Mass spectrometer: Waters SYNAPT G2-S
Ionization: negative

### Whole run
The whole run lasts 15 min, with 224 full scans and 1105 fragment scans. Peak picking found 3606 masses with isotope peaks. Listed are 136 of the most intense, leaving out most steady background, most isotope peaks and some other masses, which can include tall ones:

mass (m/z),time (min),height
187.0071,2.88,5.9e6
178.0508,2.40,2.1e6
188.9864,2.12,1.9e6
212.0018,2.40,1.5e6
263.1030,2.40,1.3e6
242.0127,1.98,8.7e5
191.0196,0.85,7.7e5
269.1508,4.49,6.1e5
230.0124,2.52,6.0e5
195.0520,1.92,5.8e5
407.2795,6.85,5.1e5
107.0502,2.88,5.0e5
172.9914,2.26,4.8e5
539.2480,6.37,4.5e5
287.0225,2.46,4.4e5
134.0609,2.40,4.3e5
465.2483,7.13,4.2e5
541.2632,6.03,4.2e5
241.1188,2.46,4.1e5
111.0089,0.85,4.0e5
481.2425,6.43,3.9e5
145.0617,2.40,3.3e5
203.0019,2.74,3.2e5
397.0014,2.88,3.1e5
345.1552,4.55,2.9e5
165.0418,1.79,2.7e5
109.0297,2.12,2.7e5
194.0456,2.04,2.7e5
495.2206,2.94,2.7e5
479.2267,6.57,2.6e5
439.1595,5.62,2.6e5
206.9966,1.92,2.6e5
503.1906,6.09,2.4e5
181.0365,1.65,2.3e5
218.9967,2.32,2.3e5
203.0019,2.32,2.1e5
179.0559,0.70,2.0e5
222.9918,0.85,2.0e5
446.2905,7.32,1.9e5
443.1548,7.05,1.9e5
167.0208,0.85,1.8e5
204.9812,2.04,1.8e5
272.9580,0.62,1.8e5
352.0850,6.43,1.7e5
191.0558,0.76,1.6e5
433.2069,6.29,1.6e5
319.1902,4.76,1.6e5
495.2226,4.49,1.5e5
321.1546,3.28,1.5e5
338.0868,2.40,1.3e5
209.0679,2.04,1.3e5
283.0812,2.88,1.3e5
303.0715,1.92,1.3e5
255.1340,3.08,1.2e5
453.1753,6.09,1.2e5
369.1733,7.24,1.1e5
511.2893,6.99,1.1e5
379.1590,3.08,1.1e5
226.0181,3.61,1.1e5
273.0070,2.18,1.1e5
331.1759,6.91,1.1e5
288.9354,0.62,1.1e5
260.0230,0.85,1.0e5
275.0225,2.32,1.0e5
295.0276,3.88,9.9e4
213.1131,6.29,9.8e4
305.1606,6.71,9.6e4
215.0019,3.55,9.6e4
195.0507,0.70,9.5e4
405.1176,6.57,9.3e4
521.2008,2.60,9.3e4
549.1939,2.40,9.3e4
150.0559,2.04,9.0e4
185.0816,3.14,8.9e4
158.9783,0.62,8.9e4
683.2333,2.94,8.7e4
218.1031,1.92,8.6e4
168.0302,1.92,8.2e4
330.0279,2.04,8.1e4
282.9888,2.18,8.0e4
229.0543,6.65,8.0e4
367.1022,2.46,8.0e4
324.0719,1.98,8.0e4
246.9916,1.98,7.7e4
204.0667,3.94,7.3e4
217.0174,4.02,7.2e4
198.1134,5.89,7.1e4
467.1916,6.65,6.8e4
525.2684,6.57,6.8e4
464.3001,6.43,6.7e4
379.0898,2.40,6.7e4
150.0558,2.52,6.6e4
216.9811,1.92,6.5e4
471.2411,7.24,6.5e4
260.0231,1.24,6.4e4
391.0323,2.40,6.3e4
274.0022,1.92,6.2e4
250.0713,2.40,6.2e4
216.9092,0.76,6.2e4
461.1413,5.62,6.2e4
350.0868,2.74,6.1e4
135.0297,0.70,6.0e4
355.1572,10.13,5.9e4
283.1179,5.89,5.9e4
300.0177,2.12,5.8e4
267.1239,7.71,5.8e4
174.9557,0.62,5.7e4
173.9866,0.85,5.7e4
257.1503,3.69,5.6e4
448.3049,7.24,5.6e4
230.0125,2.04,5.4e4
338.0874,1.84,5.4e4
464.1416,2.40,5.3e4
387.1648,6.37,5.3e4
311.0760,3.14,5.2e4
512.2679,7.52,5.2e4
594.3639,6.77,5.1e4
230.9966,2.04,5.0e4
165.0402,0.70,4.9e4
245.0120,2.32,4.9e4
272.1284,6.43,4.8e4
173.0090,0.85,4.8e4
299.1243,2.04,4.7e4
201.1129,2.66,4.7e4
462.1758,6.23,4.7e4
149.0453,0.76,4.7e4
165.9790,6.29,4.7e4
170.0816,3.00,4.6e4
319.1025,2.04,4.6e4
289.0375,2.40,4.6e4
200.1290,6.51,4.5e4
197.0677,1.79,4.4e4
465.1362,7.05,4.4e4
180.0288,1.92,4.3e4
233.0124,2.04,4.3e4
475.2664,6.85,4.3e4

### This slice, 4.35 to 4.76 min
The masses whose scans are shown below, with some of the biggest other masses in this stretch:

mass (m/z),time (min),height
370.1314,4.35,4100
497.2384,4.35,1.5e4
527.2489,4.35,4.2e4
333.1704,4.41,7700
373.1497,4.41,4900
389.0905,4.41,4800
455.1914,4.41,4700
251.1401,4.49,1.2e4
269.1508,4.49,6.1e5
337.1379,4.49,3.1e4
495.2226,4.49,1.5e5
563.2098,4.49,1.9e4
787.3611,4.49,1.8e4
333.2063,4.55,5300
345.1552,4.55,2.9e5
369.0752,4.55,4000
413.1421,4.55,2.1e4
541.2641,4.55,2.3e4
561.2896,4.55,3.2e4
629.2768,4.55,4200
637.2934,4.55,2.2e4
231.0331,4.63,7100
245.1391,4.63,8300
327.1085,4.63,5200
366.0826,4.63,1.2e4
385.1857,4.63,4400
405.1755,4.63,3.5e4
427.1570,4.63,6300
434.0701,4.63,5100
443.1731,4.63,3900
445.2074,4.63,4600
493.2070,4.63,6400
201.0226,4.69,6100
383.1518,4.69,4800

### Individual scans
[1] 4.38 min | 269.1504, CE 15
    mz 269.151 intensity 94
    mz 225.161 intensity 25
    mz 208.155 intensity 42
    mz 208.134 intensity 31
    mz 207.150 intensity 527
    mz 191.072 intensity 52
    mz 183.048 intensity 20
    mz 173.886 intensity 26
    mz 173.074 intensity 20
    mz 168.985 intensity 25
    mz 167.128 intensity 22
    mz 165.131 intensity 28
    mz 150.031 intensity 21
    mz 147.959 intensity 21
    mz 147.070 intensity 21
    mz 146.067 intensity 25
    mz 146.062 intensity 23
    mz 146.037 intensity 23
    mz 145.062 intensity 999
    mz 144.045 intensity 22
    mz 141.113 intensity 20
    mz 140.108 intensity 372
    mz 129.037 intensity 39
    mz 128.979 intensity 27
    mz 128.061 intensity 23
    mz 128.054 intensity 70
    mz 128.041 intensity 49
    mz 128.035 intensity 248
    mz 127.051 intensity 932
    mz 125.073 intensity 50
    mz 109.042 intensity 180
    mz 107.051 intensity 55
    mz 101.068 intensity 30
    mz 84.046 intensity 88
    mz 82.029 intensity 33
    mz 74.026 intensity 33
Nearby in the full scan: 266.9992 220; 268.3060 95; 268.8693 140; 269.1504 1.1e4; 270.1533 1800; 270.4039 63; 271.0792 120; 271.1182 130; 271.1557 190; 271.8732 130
Composition C13H21N2O4-; not identified further. Estimated probability 1.00. Class: Carboxylic acids and derivatives.

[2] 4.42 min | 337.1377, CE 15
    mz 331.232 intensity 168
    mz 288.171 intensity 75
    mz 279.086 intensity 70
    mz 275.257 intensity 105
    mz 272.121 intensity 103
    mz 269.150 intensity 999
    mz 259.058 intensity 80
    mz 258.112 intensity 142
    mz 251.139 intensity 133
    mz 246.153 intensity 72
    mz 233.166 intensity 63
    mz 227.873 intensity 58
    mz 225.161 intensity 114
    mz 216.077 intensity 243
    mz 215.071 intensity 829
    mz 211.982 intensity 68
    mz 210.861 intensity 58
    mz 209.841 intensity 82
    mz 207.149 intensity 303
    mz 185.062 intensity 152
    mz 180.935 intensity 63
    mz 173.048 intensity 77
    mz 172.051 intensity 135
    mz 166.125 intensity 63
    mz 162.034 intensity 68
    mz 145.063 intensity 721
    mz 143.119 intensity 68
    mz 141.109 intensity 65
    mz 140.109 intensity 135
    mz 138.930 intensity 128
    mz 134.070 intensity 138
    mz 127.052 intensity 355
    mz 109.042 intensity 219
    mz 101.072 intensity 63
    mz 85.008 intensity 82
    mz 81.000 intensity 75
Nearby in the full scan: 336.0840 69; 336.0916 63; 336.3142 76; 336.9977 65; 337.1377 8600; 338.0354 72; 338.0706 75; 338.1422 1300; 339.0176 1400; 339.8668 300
Comes out with scan 1, and the two masses fit one molecule, C13H22N2O4, as [M-H]- there and [M-H+HCOONa]- here. That would make the ion C14H22N2NaO6-.

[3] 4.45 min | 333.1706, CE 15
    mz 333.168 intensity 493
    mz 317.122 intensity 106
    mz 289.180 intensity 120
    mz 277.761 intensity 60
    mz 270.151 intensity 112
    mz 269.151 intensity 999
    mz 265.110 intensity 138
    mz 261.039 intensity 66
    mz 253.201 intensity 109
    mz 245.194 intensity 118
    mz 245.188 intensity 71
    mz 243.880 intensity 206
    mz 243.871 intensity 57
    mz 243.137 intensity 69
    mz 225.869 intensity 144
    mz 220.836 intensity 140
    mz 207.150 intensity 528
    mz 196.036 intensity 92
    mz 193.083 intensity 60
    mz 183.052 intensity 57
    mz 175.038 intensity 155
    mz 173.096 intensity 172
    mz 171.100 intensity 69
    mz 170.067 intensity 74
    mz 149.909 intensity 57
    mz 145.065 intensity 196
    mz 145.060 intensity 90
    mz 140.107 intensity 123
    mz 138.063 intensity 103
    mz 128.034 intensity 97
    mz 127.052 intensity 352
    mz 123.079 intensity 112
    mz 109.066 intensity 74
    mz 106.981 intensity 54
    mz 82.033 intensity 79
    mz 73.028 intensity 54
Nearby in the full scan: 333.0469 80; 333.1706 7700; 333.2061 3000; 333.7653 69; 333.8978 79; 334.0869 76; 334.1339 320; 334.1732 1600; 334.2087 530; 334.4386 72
Precursor loses CO2 to 289.180, C5H8 to 265.110. Best ion formula, uncertain: C19H25O5-. Some main peaks are unassigned, so the spectrum may be mixed.

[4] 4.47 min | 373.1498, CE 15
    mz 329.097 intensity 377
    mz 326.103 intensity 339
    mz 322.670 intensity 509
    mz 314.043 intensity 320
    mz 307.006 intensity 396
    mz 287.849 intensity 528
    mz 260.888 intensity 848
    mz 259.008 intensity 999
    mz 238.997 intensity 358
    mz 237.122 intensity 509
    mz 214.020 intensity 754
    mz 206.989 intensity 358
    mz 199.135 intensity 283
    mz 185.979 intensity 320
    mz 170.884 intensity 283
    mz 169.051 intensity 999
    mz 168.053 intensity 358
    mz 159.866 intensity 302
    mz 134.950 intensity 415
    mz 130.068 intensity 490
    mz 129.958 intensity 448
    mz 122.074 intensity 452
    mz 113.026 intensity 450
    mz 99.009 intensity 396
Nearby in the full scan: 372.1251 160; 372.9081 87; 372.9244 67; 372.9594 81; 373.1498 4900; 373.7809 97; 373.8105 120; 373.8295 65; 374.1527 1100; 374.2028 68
Best ion formula, uncertain: C17H25O9-. A better scan would help confirm this. Some main peaks are unassigned, so the spectrum may be mixed.

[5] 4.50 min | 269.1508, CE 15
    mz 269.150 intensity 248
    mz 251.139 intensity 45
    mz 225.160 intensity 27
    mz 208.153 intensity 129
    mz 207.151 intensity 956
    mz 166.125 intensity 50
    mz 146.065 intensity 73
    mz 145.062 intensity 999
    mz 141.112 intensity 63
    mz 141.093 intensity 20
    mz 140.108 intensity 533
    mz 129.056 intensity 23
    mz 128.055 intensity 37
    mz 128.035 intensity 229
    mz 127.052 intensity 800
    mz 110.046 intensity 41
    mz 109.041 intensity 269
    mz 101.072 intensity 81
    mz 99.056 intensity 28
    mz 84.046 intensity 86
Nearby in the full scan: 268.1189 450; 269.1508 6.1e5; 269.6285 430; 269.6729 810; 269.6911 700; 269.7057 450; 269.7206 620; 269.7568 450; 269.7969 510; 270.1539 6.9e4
Comes out with scan 2, and together they fit one molecule, C13H22N2O4, as [M-H+HCOONa]- there and [M-H]- here. The ion is then C13H21N2O4-.

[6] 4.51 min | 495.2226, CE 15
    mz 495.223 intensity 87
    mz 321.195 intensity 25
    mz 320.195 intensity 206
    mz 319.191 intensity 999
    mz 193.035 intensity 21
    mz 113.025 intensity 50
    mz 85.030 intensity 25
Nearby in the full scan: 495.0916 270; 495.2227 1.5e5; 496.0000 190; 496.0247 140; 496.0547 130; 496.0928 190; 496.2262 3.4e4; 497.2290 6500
Precursor loses C6H8O6 to 319.191. C25H35O10-; most likely C25H36O10 as [M-H]-. No structure assigned. Estimated probability 0.88.

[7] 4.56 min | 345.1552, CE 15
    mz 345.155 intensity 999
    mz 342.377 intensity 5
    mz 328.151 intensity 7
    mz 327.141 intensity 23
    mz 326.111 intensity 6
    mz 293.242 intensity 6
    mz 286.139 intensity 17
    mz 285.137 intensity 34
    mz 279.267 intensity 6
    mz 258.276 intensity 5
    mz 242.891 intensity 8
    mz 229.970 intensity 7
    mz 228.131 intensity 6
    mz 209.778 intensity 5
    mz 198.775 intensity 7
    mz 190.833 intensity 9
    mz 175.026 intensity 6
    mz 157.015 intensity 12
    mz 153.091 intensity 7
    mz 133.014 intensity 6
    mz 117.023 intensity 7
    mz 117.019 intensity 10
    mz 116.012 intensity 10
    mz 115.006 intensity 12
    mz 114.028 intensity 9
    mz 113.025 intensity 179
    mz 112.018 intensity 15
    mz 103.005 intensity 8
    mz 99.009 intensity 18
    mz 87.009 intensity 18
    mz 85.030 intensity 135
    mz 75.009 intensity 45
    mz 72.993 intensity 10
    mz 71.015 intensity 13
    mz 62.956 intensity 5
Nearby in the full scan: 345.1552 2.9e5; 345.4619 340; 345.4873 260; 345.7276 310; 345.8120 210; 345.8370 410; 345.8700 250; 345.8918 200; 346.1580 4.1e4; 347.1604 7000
Composition C16H25O8-; not identified further. Estimated probability 0.99.

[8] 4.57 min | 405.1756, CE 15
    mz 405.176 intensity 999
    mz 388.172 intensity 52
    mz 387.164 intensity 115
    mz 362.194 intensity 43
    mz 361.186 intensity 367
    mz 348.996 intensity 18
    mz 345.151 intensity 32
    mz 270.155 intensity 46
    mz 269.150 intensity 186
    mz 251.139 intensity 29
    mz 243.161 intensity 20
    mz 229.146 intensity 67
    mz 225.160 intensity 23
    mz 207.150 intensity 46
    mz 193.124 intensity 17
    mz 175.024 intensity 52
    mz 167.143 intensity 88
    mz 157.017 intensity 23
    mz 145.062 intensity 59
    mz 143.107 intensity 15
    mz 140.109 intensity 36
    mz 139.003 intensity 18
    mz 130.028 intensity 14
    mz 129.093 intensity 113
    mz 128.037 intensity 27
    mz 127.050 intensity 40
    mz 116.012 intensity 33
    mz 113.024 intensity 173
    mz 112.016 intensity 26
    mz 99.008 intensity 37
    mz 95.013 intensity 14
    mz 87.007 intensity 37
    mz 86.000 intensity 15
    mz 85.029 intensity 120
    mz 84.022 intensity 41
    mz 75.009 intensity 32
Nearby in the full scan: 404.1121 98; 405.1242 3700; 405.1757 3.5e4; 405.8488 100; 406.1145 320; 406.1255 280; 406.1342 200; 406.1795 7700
Precursor loses H2O to 387.164, CO2 to 361.186, C6H8O6 to 229.146. Best ion formula, uncertain: C18H29O10-. Estimated probability 0.79.

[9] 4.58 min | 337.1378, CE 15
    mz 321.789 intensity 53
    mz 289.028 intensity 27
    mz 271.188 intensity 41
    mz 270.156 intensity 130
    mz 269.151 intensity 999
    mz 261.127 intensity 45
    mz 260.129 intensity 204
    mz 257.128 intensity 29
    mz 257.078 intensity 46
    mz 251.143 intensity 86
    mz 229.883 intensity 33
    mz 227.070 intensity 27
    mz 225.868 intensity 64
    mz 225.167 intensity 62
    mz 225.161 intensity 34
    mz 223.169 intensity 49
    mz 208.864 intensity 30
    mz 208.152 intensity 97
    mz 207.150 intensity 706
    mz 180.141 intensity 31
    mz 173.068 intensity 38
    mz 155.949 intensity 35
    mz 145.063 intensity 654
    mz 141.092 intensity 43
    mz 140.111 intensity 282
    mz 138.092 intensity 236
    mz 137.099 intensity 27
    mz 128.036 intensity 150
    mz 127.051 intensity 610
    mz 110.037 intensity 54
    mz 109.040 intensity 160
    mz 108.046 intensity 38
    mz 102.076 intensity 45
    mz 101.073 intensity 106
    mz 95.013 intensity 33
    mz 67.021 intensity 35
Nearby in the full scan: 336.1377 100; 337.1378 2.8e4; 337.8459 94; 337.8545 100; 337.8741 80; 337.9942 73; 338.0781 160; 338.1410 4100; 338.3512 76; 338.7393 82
Comes out with scan 1, and together they fit one molecule, C13H22N2O4, as [M-H]- there and [M-H+HCOONa]- here. So this ion is probably C14H22N2NaO6-.

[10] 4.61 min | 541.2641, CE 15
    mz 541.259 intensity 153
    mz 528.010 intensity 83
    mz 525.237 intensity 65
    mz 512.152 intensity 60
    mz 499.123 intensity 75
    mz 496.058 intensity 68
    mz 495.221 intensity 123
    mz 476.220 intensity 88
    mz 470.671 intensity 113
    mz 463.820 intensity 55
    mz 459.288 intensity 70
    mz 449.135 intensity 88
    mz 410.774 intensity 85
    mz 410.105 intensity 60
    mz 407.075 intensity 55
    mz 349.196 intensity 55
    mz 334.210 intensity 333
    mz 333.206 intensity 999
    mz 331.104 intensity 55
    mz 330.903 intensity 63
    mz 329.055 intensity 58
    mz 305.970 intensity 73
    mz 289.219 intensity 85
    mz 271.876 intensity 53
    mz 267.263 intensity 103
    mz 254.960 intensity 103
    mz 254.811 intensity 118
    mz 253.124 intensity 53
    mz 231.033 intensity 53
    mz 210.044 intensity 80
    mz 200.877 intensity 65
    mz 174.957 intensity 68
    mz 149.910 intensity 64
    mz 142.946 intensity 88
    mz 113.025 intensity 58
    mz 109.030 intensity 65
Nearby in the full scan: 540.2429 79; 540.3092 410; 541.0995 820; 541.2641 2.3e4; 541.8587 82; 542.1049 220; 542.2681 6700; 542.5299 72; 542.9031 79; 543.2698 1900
Precursor loses C2H6O to 495.221. Best ion formula, uncertain: C27H41O11-. Estimated probability 0.67.
Chance of each structure for C26H40O9 [M+HCOO]-:
Paniculoside II, C=C1C2CC(O)C3C4(C)CCCC(C)(C(=O)OC5OC(CO)C(O)C(O)C5O)C4CCC3(C2)C1O 12%
other 88%

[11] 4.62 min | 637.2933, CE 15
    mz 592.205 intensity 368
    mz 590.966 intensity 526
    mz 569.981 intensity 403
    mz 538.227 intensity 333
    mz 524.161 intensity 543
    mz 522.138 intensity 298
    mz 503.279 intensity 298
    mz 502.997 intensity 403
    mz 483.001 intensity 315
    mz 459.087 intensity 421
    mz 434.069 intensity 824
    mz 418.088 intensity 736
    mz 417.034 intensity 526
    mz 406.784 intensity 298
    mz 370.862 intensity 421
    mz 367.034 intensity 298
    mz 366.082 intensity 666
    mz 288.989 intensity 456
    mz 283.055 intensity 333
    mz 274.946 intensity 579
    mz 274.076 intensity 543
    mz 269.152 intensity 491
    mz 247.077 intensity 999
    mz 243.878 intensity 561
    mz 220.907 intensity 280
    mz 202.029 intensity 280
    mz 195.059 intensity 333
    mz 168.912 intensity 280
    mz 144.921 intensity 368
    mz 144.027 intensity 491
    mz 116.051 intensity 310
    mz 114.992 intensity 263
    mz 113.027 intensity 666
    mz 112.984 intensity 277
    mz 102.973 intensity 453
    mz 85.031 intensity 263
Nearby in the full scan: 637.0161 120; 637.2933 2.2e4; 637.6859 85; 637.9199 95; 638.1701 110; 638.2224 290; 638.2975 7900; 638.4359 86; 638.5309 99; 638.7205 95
Composition C29H46N2NaO12-; not identified further. Another ion of the same compound would help confirm this. Some main peaks are unassigned, so the spectrum may be mixed.

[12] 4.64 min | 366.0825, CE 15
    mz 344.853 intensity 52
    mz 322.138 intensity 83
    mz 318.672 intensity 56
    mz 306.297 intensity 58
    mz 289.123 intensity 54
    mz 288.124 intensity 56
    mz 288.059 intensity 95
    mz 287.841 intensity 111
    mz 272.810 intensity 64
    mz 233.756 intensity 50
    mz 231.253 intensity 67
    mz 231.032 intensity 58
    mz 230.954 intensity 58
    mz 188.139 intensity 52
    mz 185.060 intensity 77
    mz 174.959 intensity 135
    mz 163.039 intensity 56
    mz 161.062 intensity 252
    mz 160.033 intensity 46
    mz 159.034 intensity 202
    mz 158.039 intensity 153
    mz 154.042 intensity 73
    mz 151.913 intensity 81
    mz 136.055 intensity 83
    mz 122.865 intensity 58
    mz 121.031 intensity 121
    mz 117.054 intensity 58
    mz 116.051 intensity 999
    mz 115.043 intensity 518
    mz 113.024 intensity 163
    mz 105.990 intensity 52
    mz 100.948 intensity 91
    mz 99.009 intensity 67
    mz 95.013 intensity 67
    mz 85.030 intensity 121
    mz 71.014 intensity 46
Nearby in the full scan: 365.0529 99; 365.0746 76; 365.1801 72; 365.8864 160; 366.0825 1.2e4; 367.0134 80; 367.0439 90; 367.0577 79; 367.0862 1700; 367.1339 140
Unassigned.

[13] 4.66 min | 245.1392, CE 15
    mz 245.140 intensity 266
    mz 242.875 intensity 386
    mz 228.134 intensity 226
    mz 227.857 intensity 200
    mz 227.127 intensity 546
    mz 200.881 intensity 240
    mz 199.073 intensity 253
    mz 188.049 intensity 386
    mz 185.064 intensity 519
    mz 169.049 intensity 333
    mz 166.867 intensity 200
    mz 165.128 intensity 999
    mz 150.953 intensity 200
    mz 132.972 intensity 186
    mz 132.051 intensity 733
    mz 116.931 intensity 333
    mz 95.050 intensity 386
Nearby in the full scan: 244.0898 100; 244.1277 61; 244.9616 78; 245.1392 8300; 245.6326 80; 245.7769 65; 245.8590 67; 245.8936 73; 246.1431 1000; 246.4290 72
Best ion formula, uncertain: C12H21O5-. Some main peaks are unassigned, so the spectrum may be mixed.

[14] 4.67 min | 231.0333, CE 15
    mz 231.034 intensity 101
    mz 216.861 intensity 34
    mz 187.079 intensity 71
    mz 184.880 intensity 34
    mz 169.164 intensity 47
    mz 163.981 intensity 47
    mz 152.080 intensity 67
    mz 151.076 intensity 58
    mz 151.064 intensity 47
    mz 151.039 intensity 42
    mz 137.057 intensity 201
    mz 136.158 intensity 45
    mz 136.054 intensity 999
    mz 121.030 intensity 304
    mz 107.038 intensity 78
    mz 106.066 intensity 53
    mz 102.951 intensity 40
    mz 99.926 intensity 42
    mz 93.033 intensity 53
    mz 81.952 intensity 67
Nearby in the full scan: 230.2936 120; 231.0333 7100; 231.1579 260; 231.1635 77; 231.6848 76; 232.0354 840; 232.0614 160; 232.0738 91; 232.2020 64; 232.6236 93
Candidate ion formulas, none certain: C9H11O5S-, score 0.55. The first would be C9H12O5S as [M-H]-.

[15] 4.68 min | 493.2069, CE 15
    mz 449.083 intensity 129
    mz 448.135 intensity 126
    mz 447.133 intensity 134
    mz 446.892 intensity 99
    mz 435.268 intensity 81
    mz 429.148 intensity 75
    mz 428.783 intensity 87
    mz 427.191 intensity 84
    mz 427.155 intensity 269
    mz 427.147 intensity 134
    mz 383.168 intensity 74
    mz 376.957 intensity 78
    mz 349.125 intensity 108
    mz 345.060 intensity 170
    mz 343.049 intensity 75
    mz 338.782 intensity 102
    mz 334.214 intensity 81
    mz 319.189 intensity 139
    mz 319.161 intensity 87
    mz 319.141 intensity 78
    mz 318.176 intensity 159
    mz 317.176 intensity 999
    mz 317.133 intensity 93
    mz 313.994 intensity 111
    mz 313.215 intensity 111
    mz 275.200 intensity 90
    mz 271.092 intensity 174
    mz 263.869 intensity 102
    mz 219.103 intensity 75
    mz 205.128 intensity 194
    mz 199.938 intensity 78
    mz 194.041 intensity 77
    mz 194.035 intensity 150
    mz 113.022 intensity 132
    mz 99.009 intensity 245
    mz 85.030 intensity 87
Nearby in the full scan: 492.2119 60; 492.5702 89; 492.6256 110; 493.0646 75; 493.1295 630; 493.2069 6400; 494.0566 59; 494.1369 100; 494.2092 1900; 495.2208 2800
Precursor loses C6H8O6 to 317.176. Best ion formula, uncertain: C25H33O10-. Some main peaks are unassigned, so the spectrum may be mixed.

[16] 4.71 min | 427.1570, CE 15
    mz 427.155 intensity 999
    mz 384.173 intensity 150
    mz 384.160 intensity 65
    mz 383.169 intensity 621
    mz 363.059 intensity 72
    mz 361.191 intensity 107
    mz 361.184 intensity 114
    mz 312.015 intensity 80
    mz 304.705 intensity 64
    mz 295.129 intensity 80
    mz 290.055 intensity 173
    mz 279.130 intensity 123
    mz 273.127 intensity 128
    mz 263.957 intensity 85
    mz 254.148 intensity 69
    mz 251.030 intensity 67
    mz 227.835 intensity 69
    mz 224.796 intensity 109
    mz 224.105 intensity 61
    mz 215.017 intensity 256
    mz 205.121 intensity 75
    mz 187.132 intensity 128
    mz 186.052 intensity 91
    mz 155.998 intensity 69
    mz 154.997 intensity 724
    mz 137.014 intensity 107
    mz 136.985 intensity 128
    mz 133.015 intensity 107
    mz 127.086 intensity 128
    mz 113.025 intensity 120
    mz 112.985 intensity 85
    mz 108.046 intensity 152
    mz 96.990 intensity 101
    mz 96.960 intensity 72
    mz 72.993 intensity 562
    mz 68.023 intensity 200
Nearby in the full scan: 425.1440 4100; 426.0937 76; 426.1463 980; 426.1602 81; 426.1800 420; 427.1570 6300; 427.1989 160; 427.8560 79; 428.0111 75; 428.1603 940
Comes out with scan 7, and together they fit one molecule, C16H26O8, as [M-H]- there and [M-H+CH3COONa]- here. So this ion is probably C18H28NaO10-.

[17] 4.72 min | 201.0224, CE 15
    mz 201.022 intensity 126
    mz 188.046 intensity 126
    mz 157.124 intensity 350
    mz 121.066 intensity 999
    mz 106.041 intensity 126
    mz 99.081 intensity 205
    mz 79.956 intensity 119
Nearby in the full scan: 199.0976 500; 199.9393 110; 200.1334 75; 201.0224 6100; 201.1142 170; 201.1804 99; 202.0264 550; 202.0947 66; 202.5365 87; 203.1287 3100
C8H9O4S-; most likely C8H10O4S as [M-H]-. No structure assigned. Estimated probability 0.97. Class: Organic sulfuric acids and derivatives.
Chance of each structure for C8H10O4S [M-H]-:
3-ethylphenyl sulfate, CCc1cccc(OS(=O)(=O)O)c1 15%
4-ethylphenyl hydrogen sulfate, CCc1ccc(OS(=O)(=O)O)cc1 13%
other 72%

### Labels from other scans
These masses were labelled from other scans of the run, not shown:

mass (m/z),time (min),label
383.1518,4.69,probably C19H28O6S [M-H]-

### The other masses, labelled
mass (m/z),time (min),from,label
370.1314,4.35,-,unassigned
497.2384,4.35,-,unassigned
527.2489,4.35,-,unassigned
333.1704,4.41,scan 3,tentatively C19H25O5- (the spectrum may be mixed)
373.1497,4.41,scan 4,tentatively C17H25O9- (the spectrum may be mixed)
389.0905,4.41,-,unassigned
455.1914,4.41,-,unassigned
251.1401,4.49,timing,probably [M-H-H2O]- of the molecule that gives 337.1379 (C13H22N2O4)
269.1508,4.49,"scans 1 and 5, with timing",probably [M-H]- of the molecule that gives 337.1379 (C13H22N2O4)
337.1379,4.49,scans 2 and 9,probably C13H22N2O4 [M-H+HCOONa]-
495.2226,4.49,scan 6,probably C25H36O10 [M-H]-
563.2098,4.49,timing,probably [M-H+HCOONa]- of the molecule that gives 495.2226 (C25H36O10)
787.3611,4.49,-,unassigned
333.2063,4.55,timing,probably an in-source fragment of the molecule that gives 541.2641 (tentatively C27H41O11-)
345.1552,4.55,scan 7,"C16H25O8-, which with 413.1421 and 427.1570 fits [M-H]- of C16H26O8"
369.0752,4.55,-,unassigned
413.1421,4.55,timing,probably [M-H+HCOONa]- of the molecule that gives 345.1552 (C16H26O8)
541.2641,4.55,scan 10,tentatively C27H41O11-
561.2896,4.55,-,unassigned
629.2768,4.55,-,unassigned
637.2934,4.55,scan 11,probably C29H46N2NaO12- (the spectrum may be mixed)
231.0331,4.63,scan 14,unassigned
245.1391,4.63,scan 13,tentatively C12H21O5- (the spectrum may be mixed)
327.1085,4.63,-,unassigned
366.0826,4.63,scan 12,unassigned
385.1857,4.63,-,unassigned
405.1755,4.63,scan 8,tentatively C18H29O10-
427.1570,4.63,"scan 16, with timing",probably [M-H+CH3COONa]- of the molecule that gives 345.1552 (C16H26O8)
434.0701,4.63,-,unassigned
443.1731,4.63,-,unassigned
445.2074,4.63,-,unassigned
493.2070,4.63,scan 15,tentatively C25H33O10- (the spectrum may be mixed)
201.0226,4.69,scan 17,probably C8H10O4S [M-H]-

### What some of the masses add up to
- At 4.49 min, 2 masses probably come from one molecule, C25H36O10: 495.2226 [M-H]- and 563.2098 [M-H+HCOONa]-.
- At 4.49 min, 3 masses probably come from one molecule, C13H22N2O4: 337.1379 [M-H+HCOONa]-, 269.1508 [M-H]- and 251.1401 [M-H-H2O]-.
- At 4.55 min, 3 masses probably come from one molecule, C16H26O8: 345.1552 [M-H]-, 413.1421 [M-H+HCOONa]- and 427.1570 [M-H+CH3COONa]-.